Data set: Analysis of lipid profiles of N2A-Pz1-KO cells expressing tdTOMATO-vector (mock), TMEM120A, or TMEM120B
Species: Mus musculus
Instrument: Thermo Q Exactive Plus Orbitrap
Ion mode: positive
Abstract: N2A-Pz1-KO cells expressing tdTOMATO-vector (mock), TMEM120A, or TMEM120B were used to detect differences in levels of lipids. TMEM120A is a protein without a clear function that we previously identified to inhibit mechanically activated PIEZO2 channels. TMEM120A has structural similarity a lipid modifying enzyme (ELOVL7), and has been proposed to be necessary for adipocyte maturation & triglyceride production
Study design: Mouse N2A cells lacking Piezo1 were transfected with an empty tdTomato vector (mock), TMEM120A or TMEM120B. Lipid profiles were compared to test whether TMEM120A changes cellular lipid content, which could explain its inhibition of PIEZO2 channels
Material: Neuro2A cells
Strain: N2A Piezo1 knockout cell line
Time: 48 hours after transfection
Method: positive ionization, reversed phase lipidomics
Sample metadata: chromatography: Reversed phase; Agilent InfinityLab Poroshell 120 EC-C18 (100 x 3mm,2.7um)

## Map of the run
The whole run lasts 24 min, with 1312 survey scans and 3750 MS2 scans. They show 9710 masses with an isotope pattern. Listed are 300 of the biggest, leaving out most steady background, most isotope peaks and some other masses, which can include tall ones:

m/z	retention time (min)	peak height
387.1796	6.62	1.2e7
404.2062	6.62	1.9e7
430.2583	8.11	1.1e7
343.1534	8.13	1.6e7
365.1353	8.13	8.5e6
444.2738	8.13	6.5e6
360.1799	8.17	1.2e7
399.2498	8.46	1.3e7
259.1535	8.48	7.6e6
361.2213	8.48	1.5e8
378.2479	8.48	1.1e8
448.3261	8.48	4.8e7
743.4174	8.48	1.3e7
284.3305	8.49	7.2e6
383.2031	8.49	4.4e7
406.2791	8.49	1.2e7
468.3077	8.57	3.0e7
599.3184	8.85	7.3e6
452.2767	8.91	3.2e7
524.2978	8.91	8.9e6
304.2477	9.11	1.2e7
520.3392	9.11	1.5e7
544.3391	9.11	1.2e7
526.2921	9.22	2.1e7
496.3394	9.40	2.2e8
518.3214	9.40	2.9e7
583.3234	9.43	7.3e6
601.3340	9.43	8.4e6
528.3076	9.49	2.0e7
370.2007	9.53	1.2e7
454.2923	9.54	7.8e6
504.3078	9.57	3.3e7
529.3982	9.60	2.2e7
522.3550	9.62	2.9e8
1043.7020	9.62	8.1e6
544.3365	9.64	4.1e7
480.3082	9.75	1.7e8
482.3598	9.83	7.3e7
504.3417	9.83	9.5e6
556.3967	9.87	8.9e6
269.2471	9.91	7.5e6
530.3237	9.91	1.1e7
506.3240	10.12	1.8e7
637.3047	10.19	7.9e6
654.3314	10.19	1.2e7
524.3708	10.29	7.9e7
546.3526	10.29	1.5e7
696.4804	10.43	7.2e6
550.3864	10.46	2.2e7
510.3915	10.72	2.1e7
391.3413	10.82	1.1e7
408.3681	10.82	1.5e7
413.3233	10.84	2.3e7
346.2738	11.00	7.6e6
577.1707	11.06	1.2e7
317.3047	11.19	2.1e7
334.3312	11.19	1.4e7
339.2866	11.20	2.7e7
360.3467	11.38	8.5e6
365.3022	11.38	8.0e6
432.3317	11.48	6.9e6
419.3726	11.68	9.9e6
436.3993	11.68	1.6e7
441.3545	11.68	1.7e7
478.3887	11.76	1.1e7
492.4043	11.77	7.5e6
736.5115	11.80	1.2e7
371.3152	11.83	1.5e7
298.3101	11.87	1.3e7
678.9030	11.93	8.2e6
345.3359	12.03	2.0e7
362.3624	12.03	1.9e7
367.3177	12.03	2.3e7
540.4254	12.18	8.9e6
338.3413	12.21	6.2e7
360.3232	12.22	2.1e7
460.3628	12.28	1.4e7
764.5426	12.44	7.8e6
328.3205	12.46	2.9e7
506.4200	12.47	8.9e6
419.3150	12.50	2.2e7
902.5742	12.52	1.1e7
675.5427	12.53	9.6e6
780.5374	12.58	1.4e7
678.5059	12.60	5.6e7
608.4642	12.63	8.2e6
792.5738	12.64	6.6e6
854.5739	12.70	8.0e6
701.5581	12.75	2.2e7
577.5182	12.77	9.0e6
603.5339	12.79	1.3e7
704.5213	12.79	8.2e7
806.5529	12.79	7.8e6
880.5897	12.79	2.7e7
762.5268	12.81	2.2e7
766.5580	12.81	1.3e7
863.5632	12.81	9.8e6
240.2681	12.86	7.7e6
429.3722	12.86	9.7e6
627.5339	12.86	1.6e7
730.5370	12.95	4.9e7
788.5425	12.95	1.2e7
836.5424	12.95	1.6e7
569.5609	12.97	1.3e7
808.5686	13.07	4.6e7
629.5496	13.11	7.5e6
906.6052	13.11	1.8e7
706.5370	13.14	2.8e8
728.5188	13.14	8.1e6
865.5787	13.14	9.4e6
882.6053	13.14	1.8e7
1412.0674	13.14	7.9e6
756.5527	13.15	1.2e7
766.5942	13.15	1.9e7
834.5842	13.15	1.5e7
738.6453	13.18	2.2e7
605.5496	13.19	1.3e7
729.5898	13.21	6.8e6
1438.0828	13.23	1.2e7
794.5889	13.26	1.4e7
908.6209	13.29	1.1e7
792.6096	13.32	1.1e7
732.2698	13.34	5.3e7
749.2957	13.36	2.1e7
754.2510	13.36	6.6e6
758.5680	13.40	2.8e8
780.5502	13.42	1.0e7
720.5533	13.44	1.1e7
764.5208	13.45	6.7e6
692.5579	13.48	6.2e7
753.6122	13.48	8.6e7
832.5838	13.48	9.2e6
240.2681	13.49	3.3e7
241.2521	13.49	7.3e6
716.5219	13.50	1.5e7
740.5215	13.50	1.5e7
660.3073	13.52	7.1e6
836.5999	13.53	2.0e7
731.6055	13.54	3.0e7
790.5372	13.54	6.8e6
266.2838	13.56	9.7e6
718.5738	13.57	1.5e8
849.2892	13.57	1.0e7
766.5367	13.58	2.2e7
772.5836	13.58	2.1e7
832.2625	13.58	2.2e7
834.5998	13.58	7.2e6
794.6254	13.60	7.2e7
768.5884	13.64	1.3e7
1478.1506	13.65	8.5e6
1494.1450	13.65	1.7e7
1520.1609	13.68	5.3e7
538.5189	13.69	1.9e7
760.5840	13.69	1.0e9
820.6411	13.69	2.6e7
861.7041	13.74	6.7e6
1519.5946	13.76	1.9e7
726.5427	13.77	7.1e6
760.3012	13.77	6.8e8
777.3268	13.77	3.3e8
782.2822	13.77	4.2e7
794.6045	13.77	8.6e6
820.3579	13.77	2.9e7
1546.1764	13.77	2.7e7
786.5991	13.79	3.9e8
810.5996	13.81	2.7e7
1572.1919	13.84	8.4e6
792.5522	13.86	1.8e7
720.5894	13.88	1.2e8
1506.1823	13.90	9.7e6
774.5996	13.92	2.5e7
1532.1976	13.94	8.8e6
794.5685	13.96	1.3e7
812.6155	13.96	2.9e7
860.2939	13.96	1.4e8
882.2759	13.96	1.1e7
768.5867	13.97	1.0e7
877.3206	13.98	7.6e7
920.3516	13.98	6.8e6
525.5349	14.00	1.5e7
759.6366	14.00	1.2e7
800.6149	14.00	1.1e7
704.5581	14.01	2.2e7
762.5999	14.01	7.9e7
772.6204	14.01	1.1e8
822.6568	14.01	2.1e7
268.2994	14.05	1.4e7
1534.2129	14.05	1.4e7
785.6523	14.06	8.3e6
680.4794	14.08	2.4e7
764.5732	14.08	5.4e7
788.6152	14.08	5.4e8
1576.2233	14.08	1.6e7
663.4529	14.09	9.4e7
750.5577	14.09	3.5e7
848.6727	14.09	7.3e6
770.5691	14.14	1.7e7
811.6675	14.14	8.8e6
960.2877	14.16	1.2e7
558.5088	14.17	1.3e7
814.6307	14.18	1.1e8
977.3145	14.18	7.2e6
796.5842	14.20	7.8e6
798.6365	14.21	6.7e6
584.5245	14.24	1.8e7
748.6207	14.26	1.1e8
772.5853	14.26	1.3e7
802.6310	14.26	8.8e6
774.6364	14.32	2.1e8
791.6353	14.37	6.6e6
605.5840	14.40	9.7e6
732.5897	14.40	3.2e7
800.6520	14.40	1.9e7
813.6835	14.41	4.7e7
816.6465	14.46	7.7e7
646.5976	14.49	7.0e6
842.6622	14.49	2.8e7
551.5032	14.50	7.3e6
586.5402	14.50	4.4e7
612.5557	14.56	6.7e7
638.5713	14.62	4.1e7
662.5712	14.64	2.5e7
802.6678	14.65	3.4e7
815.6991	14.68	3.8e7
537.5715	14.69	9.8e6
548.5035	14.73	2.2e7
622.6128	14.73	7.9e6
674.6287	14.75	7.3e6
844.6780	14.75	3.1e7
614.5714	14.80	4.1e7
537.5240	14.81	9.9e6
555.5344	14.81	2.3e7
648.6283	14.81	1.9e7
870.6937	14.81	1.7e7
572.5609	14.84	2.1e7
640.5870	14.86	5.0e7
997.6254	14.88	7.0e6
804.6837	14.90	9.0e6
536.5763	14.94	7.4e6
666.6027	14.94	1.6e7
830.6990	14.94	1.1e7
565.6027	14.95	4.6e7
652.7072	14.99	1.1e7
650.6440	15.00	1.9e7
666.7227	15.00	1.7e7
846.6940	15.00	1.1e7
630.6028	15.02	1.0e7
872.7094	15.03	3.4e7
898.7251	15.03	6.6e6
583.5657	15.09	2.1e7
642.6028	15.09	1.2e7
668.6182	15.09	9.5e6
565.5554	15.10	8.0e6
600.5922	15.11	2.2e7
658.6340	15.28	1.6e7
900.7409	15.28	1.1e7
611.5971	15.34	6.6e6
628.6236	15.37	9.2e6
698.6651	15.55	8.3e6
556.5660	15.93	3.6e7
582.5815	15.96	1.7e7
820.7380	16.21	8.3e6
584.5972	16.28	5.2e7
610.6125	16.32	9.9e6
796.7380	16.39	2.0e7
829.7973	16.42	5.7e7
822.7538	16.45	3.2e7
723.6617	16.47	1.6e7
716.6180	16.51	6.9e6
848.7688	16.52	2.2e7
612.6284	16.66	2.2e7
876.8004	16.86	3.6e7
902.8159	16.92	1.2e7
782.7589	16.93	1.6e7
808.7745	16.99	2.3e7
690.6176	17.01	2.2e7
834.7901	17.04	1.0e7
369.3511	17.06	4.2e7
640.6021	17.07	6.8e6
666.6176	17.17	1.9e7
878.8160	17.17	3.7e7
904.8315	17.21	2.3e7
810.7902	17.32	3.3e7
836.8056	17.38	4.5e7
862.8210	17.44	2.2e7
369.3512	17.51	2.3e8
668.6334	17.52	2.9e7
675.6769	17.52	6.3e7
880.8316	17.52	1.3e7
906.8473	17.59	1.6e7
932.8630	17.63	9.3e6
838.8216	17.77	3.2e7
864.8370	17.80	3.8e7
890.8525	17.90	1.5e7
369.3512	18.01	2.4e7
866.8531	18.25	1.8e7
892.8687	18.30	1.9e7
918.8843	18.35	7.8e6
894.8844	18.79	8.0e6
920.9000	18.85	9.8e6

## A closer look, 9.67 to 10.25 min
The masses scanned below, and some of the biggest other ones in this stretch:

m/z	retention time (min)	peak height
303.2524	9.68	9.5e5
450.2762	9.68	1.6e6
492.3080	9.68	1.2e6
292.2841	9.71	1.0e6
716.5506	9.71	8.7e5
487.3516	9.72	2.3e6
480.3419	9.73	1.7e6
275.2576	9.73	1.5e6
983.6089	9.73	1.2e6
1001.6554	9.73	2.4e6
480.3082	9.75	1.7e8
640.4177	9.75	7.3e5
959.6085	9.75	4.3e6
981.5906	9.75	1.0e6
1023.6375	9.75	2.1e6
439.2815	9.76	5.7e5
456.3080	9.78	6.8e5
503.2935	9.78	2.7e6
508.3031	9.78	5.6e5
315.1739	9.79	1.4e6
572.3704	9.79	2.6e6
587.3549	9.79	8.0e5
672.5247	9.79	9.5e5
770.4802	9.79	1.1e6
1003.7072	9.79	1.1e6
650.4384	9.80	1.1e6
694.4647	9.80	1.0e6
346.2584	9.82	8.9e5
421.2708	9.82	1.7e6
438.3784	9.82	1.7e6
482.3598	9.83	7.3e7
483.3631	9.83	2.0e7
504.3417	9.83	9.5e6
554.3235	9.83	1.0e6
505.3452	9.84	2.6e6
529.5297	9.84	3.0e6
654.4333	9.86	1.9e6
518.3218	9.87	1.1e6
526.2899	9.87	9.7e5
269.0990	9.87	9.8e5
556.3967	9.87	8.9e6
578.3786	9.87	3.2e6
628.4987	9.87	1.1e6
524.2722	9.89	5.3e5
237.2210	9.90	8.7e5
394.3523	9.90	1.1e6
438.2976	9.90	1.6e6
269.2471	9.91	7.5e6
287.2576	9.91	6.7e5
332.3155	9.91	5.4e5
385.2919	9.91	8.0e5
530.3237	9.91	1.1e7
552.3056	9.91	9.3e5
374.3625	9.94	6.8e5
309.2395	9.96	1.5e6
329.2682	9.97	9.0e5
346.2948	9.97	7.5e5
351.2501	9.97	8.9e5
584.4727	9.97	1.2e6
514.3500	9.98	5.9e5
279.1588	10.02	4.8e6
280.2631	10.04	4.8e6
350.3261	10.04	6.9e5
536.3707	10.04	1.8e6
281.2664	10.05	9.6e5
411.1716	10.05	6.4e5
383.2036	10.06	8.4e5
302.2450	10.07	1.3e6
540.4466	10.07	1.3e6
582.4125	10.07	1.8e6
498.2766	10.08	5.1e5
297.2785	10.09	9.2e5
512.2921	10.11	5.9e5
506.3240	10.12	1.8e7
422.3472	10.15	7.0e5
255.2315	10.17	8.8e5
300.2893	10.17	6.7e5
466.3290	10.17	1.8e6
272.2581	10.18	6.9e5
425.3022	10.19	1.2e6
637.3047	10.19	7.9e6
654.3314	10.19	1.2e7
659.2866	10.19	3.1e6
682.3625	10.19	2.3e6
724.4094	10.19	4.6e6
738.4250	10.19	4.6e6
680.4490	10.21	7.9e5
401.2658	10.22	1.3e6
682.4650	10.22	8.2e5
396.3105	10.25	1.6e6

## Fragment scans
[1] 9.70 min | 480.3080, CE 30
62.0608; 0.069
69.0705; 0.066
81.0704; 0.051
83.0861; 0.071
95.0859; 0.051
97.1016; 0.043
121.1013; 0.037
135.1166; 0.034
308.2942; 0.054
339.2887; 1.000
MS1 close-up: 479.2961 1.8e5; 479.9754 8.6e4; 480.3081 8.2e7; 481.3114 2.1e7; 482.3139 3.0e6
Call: Lipid: LPE 18:1 (C23H46NO7P, [M+H]+).
Assigned peaks:
- 62.0608: C2H8NO+
- 69.0705: C5H9+
- 81.0704: C6H9+
- 83.0861: C6H11+
- 95.0859: C7H11+
- 97.1016: C7H13+

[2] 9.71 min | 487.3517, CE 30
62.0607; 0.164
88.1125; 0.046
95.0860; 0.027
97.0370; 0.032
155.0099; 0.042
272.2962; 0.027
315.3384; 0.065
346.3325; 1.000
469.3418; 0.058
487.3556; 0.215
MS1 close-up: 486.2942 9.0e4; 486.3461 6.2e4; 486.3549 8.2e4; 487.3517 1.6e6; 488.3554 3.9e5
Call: Formula candidates: C29H47N2O4+, score 0.62. Under C29H47N2O4+: fragments: 155.0099 C5H3N2O4+, 88.1125 C5H14N+, 62.0607 C2H8NO+.

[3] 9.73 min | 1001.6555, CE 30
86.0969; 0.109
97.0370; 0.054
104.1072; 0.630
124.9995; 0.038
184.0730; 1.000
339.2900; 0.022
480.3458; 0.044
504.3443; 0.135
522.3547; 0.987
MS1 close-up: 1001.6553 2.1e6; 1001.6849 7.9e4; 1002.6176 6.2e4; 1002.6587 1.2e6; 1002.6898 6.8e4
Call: Low-mass fragments fit 104.1072 C5H14NO+, 86.0969 C5H12N+. Often a marker: 104.1072 (choline); isomers are possible.

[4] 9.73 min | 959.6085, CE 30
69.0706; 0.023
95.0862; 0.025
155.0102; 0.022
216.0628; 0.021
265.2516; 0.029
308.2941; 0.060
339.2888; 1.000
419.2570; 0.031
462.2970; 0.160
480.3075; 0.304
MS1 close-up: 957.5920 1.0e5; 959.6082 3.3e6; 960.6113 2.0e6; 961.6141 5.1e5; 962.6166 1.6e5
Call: Elutes with scan 1, and together they fit one molecule, C23H46NO7P, as [M+H]+ there and [2M+H]+ here. That would make the ion C46H93N2O14P2+.

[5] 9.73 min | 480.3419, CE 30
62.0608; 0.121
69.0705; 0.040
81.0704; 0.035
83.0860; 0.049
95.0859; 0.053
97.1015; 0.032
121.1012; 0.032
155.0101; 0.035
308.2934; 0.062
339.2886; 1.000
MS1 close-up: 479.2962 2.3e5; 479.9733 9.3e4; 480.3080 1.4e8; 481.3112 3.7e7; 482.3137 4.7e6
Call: Low-mass fragments fit 95.0859 C7H11+. Formula candidates: C26H46N3O5+, score 0.10. The spectrum may be mixed.

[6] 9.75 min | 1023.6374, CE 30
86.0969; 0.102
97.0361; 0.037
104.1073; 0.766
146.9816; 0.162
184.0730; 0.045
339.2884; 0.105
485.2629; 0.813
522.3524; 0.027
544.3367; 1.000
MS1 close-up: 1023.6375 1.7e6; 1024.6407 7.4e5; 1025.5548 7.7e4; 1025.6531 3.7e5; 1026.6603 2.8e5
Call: Low-mass fragments fit 104.1073 C5H14NO+, 86.0969 C5H12N+. Often a marker: 104.1073 (choline); isomers are possible.

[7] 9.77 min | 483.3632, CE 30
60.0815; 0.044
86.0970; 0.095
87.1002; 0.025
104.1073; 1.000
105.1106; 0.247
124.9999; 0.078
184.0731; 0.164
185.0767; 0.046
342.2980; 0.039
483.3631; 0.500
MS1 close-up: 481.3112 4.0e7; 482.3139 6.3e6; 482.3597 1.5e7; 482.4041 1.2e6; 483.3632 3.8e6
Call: A weak lead: LPC O-16:0, C24H52NO6P, [M+H]+. The selected precursor is its M+1 isotope peak. (p = 0.64)

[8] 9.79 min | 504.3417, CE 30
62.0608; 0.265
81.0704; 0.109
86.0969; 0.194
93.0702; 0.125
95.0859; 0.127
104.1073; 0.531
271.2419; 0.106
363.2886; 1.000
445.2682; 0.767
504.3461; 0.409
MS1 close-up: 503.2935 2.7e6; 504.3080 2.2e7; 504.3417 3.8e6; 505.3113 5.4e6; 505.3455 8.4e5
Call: Best ion formula, uncertain: C24H52NNaO6P+. (p = 0.62) Likely class: Glycerophospholipids. The spectrum may be mixed.
Assigned peaks:
- 62.0608: C2H8NO+
- 81.0704: C6H9+
- 86.0969: C5H12N+
- 93.0702: C7H9+
- 95.0859: C7H11+
- 104.1073: C5H14NO+
- 271.2419: C20H31+
- 504.3461: C24H52NNaO6P+ (precursor)

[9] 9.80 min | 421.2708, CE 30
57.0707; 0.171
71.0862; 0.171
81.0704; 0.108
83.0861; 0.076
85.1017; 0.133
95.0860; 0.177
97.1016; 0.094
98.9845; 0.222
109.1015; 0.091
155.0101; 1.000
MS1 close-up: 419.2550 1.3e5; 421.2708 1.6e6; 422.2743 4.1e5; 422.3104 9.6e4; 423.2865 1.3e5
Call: Best ion formula, uncertain: C21H42O6P+. (p = 0.74). Likely class: Glycerophospholipids.
Assigned peaks:
- 57.0707: C4H9+
- 71.0862: C5H11+
- 81.0704: C6H9+
- 83.0861: C6H11+
- 85.1017: C6H13+
- 95.0860: C7H11+
- 97.1016: C7H13+
- 98.9845: H4O4P+
- 109.1015: C8H13+
- 155.0101: C3H8O5P+
Structure candidates for C21H41O6P [M+H]+, most likely first:
- 0.41 CPA(18:0/0:0), CCCCCCCCCCCCCCCCCC(=O)OCC1COP(=O)(O)O1
- 0.59 other

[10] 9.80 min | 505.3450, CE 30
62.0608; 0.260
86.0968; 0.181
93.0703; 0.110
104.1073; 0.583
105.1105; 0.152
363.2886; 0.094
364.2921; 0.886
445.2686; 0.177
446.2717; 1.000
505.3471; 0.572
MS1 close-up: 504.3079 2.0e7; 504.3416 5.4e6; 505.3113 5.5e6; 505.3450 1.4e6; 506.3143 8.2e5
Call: Ion formula C24H52NNaO6P+; adduct and structure open. The selected precursor is its M+1 isotope peak. The spectrum may be mixed.

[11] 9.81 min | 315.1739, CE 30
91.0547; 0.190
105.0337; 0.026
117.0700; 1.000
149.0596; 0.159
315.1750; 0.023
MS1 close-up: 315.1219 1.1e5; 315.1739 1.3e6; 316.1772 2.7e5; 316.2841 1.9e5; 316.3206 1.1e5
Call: Best ion formula, uncertain: C23H23O+. (p = 0.78).
Assigned peaks:
- 91.0547: C7H7+
- 117.0700: C9H9+
- 315.1750: C23H23O+ (precursor)

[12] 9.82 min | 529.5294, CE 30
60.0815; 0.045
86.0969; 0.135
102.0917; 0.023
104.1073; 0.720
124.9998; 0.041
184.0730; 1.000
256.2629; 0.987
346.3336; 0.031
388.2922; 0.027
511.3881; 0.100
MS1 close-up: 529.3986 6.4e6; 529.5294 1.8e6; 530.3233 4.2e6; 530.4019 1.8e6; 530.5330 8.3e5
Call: Low-mass fragments fit 104.1073 C5H14NO+, 86.0969 C5H12N+. Often a marker: 104.1073 (choline); isomers are possible. The spectrum may be mixed.

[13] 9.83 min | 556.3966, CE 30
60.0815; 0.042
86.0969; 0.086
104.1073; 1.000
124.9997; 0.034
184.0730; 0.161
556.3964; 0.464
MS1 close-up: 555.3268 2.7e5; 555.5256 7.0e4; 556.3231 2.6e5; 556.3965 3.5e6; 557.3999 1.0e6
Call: Best ion formula, uncertain: C27H59NO8P+. (p = 0.72). Likely class: Glycerophospholipids. This ion alone may not settle the call.
Assigned peaks:
- 60.0815: C3H10N+
- 86.0969: C5H12N+
- 104.1073: C5H14NO+
- 184.0730: C5H15NO4P+
- 556.3964: C27H59NO8P+ (precursor)

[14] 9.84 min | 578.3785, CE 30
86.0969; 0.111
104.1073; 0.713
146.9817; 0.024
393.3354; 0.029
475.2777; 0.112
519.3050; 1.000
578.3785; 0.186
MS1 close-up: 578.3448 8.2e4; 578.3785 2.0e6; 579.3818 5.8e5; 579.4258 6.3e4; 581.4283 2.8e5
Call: Likely formula C27H58NO8P ([M+Na]+, ion C27H58NNaO8P+).

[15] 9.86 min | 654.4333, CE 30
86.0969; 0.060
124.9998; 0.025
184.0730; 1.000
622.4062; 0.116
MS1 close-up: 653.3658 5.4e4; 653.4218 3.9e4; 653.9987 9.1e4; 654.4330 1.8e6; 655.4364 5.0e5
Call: Best ion formula, uncertain: C32H65NO10P+. (p = 0.67).
Assigned peaks:
- 86.0969: C5H12N+
- 184.0730: C5H15NO4P+

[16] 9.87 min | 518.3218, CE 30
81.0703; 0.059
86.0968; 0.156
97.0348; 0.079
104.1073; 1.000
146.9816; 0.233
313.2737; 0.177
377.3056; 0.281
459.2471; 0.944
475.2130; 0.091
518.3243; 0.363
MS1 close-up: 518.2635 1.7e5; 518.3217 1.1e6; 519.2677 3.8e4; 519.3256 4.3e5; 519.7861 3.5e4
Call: Probably LPC 16:0, C24H50NO7P, as [M+Na]+. (p = 0.71).
Assigned peaks:
- 81.0703: C6H9+
- 86.0968: C5H12N+
- 104.1073: C5H14NO+
- 146.9816: C2H5NaO4P+
- 313.2737: C19H37O3+
- 518.3243: C24H50NNaO7P+ (precursor)

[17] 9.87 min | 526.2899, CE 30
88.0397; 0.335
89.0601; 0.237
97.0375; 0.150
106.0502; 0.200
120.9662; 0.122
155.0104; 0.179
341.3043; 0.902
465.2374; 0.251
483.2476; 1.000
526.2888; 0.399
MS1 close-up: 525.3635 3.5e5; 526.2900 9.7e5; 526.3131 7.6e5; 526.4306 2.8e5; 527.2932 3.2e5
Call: Best ion formula, uncertain: C25H46NNaO7P+. The spectrum may be mixed.

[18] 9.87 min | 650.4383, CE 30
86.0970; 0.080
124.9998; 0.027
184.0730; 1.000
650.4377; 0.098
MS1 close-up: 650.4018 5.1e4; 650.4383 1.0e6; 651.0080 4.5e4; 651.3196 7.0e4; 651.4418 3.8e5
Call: A weak lead: PC 25:1;O, C33H65NO9P, [M]+. (p = 0.70).
Assigned peaks:
- 86.0970: C5H12N+
- 184.0730: C5H15NO4P+
- 650.4377: C33H65NO9P+ (precursor)

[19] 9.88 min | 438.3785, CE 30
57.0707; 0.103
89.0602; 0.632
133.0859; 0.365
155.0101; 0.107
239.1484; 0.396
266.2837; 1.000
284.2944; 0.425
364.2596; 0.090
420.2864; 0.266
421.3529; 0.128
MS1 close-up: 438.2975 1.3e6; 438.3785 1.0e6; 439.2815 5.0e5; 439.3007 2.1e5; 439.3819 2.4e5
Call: Likely formula C23H48O6 ([M+NH4]+, ion C23H52NO6+). The spectrum may be mixed.

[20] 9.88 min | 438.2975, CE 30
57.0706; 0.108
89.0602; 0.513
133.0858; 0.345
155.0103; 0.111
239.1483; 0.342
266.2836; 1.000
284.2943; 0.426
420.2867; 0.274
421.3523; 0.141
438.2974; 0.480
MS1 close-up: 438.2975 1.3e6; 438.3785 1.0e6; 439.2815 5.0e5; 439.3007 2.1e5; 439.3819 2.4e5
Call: Ion formula C21H45NO6P+; adduct and structure open.

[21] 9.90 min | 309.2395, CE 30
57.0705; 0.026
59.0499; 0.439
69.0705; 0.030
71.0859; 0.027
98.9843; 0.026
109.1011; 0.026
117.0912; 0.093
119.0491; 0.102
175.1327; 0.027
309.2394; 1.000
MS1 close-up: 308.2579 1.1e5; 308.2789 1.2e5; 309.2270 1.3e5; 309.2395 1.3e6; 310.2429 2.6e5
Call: Low-mass fragments fit 117.0912 C6H13O2+, 109.1011 C8H13+, 71.0859 C5H11+.

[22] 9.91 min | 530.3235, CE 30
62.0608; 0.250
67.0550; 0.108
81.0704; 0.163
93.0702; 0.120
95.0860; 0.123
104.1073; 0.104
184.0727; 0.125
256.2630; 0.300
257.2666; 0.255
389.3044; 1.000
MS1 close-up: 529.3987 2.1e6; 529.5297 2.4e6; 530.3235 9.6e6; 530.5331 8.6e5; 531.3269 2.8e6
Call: Ion formula C27H49NO7P+; adduct and structure open.

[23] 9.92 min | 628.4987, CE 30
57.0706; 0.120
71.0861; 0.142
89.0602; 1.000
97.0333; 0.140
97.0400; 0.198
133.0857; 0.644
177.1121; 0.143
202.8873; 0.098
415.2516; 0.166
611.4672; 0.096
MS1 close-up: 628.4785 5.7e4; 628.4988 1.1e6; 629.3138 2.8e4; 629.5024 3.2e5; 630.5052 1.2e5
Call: Likely formula C32H66O10 ([M+NH4]+, ion C32H70NO10+). (p = 0.92). Likely class: Organooxygen compounds. A better scan would help confirm this.
Assigned peaks:
- 57.0706: C4H9+
- 71.0861: C5H11+
- 89.0602: C4H9O2+
- 133.0857: C6H13O3+
- 177.1121: C8H17O4+
Structure candidates for C32H66O10 [M+NH4]+, most likely first:
- 0.45 CCCCCCCCCCCCCCOCCOCCOCCOCCOCCOCCOCCOCCOCCO
- 0.55 other

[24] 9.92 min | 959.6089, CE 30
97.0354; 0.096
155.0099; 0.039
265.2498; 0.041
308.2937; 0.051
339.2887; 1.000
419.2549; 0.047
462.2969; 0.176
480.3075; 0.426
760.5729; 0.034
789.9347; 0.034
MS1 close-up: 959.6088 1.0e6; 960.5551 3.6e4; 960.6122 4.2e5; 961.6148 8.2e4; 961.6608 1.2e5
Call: This mass peaks at the same time as that of scan 1, and together they fit one molecule, C23H46NO7P, as [M+H]+ there and [2M+H]+ here. So this ion is probably C46H93N2O14P2+.

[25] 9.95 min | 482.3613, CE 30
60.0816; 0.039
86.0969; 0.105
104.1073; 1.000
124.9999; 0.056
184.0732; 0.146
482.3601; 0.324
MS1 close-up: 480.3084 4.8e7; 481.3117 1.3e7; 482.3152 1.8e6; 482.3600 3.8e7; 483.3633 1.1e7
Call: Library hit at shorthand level: LPC O-16:0 | C24H52NO6P | [M+H]+.
Assigned peaks:
- 60.0816: C3H10N+
- 86.0969: C5H12N+
- 104.1073: C5H14NO+
- 124.9999: C2H6O4P+
- 184.0732: C5H15NO4P+
- 482.3601: C24H53NO6P+ (precursor)

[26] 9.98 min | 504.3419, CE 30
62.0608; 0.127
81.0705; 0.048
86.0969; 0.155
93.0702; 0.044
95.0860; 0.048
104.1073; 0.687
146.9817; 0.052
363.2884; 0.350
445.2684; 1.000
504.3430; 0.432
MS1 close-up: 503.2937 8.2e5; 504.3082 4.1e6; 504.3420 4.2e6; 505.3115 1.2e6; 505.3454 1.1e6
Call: Elutes with scan 25, and together they fit one molecule, C24H52NO6P, as [M+H]+ there and [M+Na]+ here. The ion is then C24H52NNaO6P+.
Assigned peaks:
- 62.0608: C2H8NO+
- 81.0705: C6H9+
- 86.0969: C5H12N+
- 93.0702: C7H9+
- 95.0860: C7H11+
- 104.1073: C5H14NO+
- 146.9817: C2H5NaO4P+
- 504.3430: C24H52NNaO6P+ (precursor)

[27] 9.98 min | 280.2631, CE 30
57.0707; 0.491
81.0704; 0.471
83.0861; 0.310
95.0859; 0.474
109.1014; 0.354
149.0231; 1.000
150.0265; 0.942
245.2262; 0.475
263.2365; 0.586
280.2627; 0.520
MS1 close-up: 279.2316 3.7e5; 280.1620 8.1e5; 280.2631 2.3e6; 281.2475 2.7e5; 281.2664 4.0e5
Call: Ion formula C18H34NO+; adduct and structure open. A better scan would help confirm this. (p = 0.95).
Assigned peaks:
- 57.0707: C4H9+
- 81.0704: C6H9+
- 83.0861: C6H11+
- 95.0859: C7H11+
- 109.1014: C8H13+
- 245.2262: C18H29+ loss of H2O + NH3
- 280.2627: C18H34NO+ (precursor)

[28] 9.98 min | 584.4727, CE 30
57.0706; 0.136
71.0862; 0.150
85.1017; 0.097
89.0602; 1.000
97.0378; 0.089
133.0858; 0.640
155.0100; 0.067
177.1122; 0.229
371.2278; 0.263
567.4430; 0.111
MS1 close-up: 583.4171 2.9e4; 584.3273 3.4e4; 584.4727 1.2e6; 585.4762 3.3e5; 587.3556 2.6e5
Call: [M+NH4]+ of C30H62O9; probably CCCCCCCCCCCCCCOCCOCCOCCOCCOCCOCCOCCOCCO or a near isomer. (p = 0.70).
Assigned peaks:
- 57.0706: C4H9+
- 71.0862: C5H11+
- 85.1017: C6H13+
- 89.0602: C4H9O2+
- 133.0858: C6H13O3+
- 177.1122: C8H17O4+
- 371.2278: C16H35O9+

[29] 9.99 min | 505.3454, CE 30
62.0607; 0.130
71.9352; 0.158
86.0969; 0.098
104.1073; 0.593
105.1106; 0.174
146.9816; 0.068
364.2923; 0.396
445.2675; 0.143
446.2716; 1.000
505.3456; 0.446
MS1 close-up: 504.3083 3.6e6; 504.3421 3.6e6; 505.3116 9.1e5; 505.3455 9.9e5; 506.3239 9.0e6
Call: Ion formula C24H52NNaO6P+; adduct and structure open. The selected precursor is its M+1 isotope peak.

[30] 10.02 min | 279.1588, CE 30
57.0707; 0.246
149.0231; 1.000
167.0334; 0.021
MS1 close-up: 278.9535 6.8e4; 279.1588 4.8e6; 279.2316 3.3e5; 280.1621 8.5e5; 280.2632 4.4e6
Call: Likely formula C16H22O4 ([M+H]+, ion C16H23O4+). (p = 1.00).
Assigned peaks:
- 57.0707: C4H9+
- 149.0231: C8H5O3+

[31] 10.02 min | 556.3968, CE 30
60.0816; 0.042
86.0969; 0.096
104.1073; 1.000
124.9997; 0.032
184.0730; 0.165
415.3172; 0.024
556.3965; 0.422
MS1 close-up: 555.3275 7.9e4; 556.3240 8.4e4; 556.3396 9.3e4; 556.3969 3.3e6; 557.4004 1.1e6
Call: Comes out with scan 14, and together they fit one molecule, C27H58NO8P, as [M+Na]+ there and [M+H]+ here. That would make the ion C27H59NO8P+.
Assigned peaks:
- 60.0816: C3H10N+
- 86.0969: C5H12N+
- 104.1073: C5H14NO+
- 184.0730: C5H15NO4P+
- 556.3965: C27H59NO8P+ (precursor)

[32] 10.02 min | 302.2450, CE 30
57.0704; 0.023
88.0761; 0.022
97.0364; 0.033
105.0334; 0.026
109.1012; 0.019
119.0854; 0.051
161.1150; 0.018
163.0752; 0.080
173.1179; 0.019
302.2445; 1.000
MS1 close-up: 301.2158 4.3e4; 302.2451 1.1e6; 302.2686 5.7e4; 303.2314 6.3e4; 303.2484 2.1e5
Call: Ion formula C18H33NNaO+; adduct and structure open. This ion alone may not settle the call.

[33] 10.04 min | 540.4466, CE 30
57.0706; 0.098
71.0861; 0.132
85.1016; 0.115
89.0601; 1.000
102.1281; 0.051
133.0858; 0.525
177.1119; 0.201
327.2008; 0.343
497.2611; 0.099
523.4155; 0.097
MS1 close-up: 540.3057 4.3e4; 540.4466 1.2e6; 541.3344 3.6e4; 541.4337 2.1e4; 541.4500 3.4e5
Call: [M+NH4]+ of C28H58O8; a weak lead is CCCCCCCCCCCCCCOCCOCCOCCOCCOCCOCCOCCO or something close to it. (p = 0.59). Likely class: Organooxygen compounds.
Assigned peaks:
- 57.0706: C4H9+
- 71.0861: C5H11+
- 85.1016: C6H13+

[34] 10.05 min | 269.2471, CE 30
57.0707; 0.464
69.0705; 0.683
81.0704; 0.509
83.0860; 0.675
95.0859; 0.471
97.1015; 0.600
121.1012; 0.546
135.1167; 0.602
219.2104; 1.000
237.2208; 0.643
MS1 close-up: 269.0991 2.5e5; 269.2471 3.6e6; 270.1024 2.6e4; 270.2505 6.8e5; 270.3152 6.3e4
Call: Ion formula C17H33O2+; adduct and structure open. (p = 1.00).
Assigned peaks:
- 57.0707: C4H9+
- 69.0705: C5H9+
- 81.0704: C6H9+
- 83.0860: C6H11+
- 95.0859: C7H11+
- 97.1015: C7H13+
- 121.1012: C9H13+
- 135.1167: C10H15+
- 219.2104: C16H27+

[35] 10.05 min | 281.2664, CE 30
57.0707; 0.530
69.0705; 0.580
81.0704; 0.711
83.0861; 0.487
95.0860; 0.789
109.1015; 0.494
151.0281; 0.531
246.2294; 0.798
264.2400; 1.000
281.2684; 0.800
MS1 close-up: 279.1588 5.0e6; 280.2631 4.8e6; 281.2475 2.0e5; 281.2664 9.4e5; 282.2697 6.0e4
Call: Ion formula C18H34NO+; adduct and structure open. The selected precursor is its M+1 isotope peak. (p = 0.95)

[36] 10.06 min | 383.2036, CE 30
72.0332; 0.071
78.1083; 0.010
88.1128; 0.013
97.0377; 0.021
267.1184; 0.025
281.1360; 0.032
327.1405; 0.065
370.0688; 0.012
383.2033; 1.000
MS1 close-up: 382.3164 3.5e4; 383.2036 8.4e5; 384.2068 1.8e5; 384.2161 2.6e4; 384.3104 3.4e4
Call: Ion formula C18H32NaO7+; adduct and structure open. A better scan would help confirm this.

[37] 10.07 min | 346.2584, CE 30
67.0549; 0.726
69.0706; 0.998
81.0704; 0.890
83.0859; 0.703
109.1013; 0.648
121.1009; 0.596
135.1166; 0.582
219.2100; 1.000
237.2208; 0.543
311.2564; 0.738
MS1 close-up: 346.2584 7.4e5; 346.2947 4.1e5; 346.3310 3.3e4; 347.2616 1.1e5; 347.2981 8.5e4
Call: Ion formula C18H36NO5+; adduct and structure open. (p = 0.99).
Assigned peaks:
- 67.0549: C5H7+
- 69.0706: C5H9+
- 81.0704: C6H9+
- 83.0859: C6H11+
- 109.1013: C8H13+
- 121.1009: C9H13+
- 135.1166: C10H15+

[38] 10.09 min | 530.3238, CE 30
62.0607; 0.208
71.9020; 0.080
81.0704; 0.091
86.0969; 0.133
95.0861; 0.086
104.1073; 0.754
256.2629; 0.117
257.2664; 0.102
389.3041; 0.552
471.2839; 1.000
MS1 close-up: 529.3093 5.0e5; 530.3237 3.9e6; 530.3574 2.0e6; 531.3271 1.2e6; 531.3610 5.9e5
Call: Ion formula C27H49NO7P+; adduct and structure open.

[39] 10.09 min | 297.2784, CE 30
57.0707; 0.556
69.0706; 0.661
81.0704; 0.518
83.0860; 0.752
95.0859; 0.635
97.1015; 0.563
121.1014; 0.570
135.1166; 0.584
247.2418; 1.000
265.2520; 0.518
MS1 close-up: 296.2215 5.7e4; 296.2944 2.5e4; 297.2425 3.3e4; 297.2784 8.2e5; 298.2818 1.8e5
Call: A weak lead: FA 18:1 methyl ester, C19H36O2, [M+H]+. (p = 0.65).
Assigned peaks:
- 57.0707: C4H9+
- 69.0706: C5H9+
- 81.0704: C6H9+
- 83.0860: C6H11+
- 95.0859: C7H11+
- 97.1015: C7H13+
- 121.1014: C9H13+
- 135.1166: C10H15+
- 247.2418: C18H31+

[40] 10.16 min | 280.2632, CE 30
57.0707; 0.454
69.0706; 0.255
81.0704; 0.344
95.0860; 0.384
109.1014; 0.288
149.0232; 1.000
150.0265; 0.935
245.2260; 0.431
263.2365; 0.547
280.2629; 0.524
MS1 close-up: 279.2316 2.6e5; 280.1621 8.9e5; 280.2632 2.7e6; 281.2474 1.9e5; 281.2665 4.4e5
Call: Best ion formula, uncertain: C18H34NO+.

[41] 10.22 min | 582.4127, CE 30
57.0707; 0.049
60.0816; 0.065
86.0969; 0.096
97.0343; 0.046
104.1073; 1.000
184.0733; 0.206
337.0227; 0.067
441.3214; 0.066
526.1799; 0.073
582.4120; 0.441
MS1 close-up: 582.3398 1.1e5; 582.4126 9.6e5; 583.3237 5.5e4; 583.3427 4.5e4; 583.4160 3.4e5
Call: Likely formula C29H60NO8P ([M+H]+, ion C29H61NO8P+). (p = 0.84).
Assigned peaks:
- 57.0707: C4H9+
- 60.0816: C3H10N+
- 86.0969: C5H12N+
- 104.1073: C5H14NO+
- 184.0733: C5H15NO4P+
- 582.4120: C29H61NO8P+ (precursor)
Structure candidates for C29H60NO8P [M+H]+, most likely first:
- 0.17 CCCCCCCCCCCCCCCCOCC(COP(=O)([O-])OCC[N+](C)(C)C)OCCCCC(=O)O
- 0.09 CCCCCCCCCCCCCCCCC(O)C(COP(=O)([O-])OCC[N+](C)(C)C)OCCCCC(=O)O
- 0.06 CCCCCCCCCCCCCCCCCCOC1C(COP(=O)([O-])OCC[N+](C)(C)C)OC(OC)C1O
- 0.05 CCCCCCCCCCCCCCCCCCOC1C(OC)OC(COP(=O)([O-])OCC[N+](C)(C)C)C1O
- 0.63 other

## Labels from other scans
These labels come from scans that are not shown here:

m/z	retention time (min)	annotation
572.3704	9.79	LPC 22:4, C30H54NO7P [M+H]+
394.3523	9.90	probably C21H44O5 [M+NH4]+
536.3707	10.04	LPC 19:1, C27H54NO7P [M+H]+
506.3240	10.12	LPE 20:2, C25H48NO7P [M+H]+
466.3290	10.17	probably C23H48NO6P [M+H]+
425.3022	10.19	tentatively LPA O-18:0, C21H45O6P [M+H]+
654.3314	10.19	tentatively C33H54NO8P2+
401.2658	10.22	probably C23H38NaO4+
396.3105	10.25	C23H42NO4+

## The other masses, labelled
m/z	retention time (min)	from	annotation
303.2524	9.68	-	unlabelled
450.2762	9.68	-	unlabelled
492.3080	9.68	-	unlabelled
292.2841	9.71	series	likely a PEG-type polymer or detergent, one of a series 44.026 Da apart in neutral mass
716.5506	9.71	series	likely a PEG-type polymer or detergent, one of a series 44.026 Da apart in neutral mass
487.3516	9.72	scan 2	unlabelled
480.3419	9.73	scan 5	unlabelled
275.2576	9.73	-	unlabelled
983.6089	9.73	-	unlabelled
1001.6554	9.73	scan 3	unlabelled
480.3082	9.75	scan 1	LPE 18:1, C23H46NO7P [M+H]+
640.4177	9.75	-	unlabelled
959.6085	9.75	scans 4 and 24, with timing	probably [2M+H]+ of the molecule that gives 480.3082 (LPE 18:1)
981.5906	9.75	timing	probably [2M+Na]+ of the molecule that gives 480.3082 (LPE 18:1)
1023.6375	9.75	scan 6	unlabelled
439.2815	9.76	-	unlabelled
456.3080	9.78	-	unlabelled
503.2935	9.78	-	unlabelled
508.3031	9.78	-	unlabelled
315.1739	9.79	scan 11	tentatively C23H23O+
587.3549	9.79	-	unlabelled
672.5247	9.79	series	likely a PEG-type polymer or detergent, one of a series 44.026 Da apart in neutral mass
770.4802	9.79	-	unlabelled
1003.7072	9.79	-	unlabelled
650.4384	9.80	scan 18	tentatively PC 25:1;O, C33H65NO9P [M]+
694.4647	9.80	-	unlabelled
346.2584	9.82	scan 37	C18H36NO5+
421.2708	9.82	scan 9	tentatively C21H42O6P+
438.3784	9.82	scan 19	probably C23H48O6 [M+NH4]+ (the spectrum may be mixed)
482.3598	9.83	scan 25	putatively LPC O-16:0, C24H52NO6P [M+H]+
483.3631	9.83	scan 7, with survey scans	probably an isotope peak of 482.3598
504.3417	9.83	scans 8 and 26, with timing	probably [M+Na]+ of the molecule that gives 482.3598 (putatively LPC O-16:0)
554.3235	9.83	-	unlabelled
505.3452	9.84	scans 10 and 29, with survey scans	probably an isotope peak of 504.3417
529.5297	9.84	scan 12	unlabelled
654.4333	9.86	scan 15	tentatively C32H65NO10P+
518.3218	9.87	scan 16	likely LPC 16:0, C24H50NO7P [M+Na]+
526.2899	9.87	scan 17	tentatively C25H46NNaO7P+ (the spectrum may be mixed)
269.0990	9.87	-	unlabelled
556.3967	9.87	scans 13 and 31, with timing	probably [M+H]+ of the molecule that gives 578.3786 (C27H58NO8P)
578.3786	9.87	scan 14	probably C27H58NO8P [M+Na]+
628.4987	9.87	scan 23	probably C32H66O10 [M+NH4]+, in a PEG-type series, so probably a contaminant
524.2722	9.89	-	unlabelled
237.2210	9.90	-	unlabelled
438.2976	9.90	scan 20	probably C21H45NO6P+
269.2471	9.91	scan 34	C17H33O2+
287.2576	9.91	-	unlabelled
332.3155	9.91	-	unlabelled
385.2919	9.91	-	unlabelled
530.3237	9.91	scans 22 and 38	probably C27H49NO7P+
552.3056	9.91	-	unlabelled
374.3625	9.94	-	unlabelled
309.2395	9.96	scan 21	unlabelled
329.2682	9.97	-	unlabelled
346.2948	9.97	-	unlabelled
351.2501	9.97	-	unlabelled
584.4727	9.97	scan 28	likely CCCCCCCCCCCCCCOCCOCCOCCOCCOCCOCCOCCOCCO or an isomer, C30H62O9 [M+NH4]+, usually a lab contaminant
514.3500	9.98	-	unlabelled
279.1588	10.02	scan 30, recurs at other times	probably C16H22O4 [M+H]+ (perhaps background, or a peak's tail)
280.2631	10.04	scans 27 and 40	probably C18H34NO+
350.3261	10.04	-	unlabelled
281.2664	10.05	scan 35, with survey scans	probably an isotope peak of 280.2631
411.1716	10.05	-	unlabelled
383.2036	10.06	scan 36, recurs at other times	probably C18H32NaO7+ (perhaps background, or a peak's tail)
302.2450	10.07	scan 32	probably C18H33NNaO+
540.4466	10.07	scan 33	tentatively CCCCCCCCCCCCCCOCCOCCOCCOCCOCCOCCOCCO or an isomer, C28H58O8 [M+NH4]+, usually a lab contaminant
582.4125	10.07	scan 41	probably C29H60NO8P [M+H]+
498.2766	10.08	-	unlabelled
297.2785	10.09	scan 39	tentatively FA 18:1 methyl ester, C19H36O2 [M+H]+
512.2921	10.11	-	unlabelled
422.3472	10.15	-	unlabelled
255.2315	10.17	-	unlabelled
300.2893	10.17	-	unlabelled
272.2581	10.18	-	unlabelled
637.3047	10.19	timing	probably [M+H]+ of the molecule that gives 654.3314 (tentatively C33H50O8P2)
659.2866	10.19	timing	probably [M+Na]+ of the molecule that gives 654.3314 (tentatively C33H50O8P2)
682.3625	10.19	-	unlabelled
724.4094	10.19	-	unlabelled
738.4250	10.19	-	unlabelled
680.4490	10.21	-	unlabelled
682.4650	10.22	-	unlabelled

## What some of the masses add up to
- At 9.75 min, 3 masses probably come from one molecule, LPE 18:1 (C23H46NO7P): 480.3082 [M+H]+, 959.6085 [2M+H]+ and 981.5906 [2M+Na]+.
- At 9.83 min, 2 masses probably come from one molecule, putatively LPC O-16:0 (C24H52NO6P): 482.3598 [M+H]+ and 504.3417 [M+Na]+.
- At 9.87 min, 2 masses probably come from one molecule, C27H58NO8P: 578.3786 [M+Na]+ and 556.3967 [M+H]+.
- At 10.19 min, 3 masses probably come from one molecule, C33H50O8P2: 654.3314 [M+NH4]+, 637.3047 [M+H]+ and 659.2866 [M+Na]+.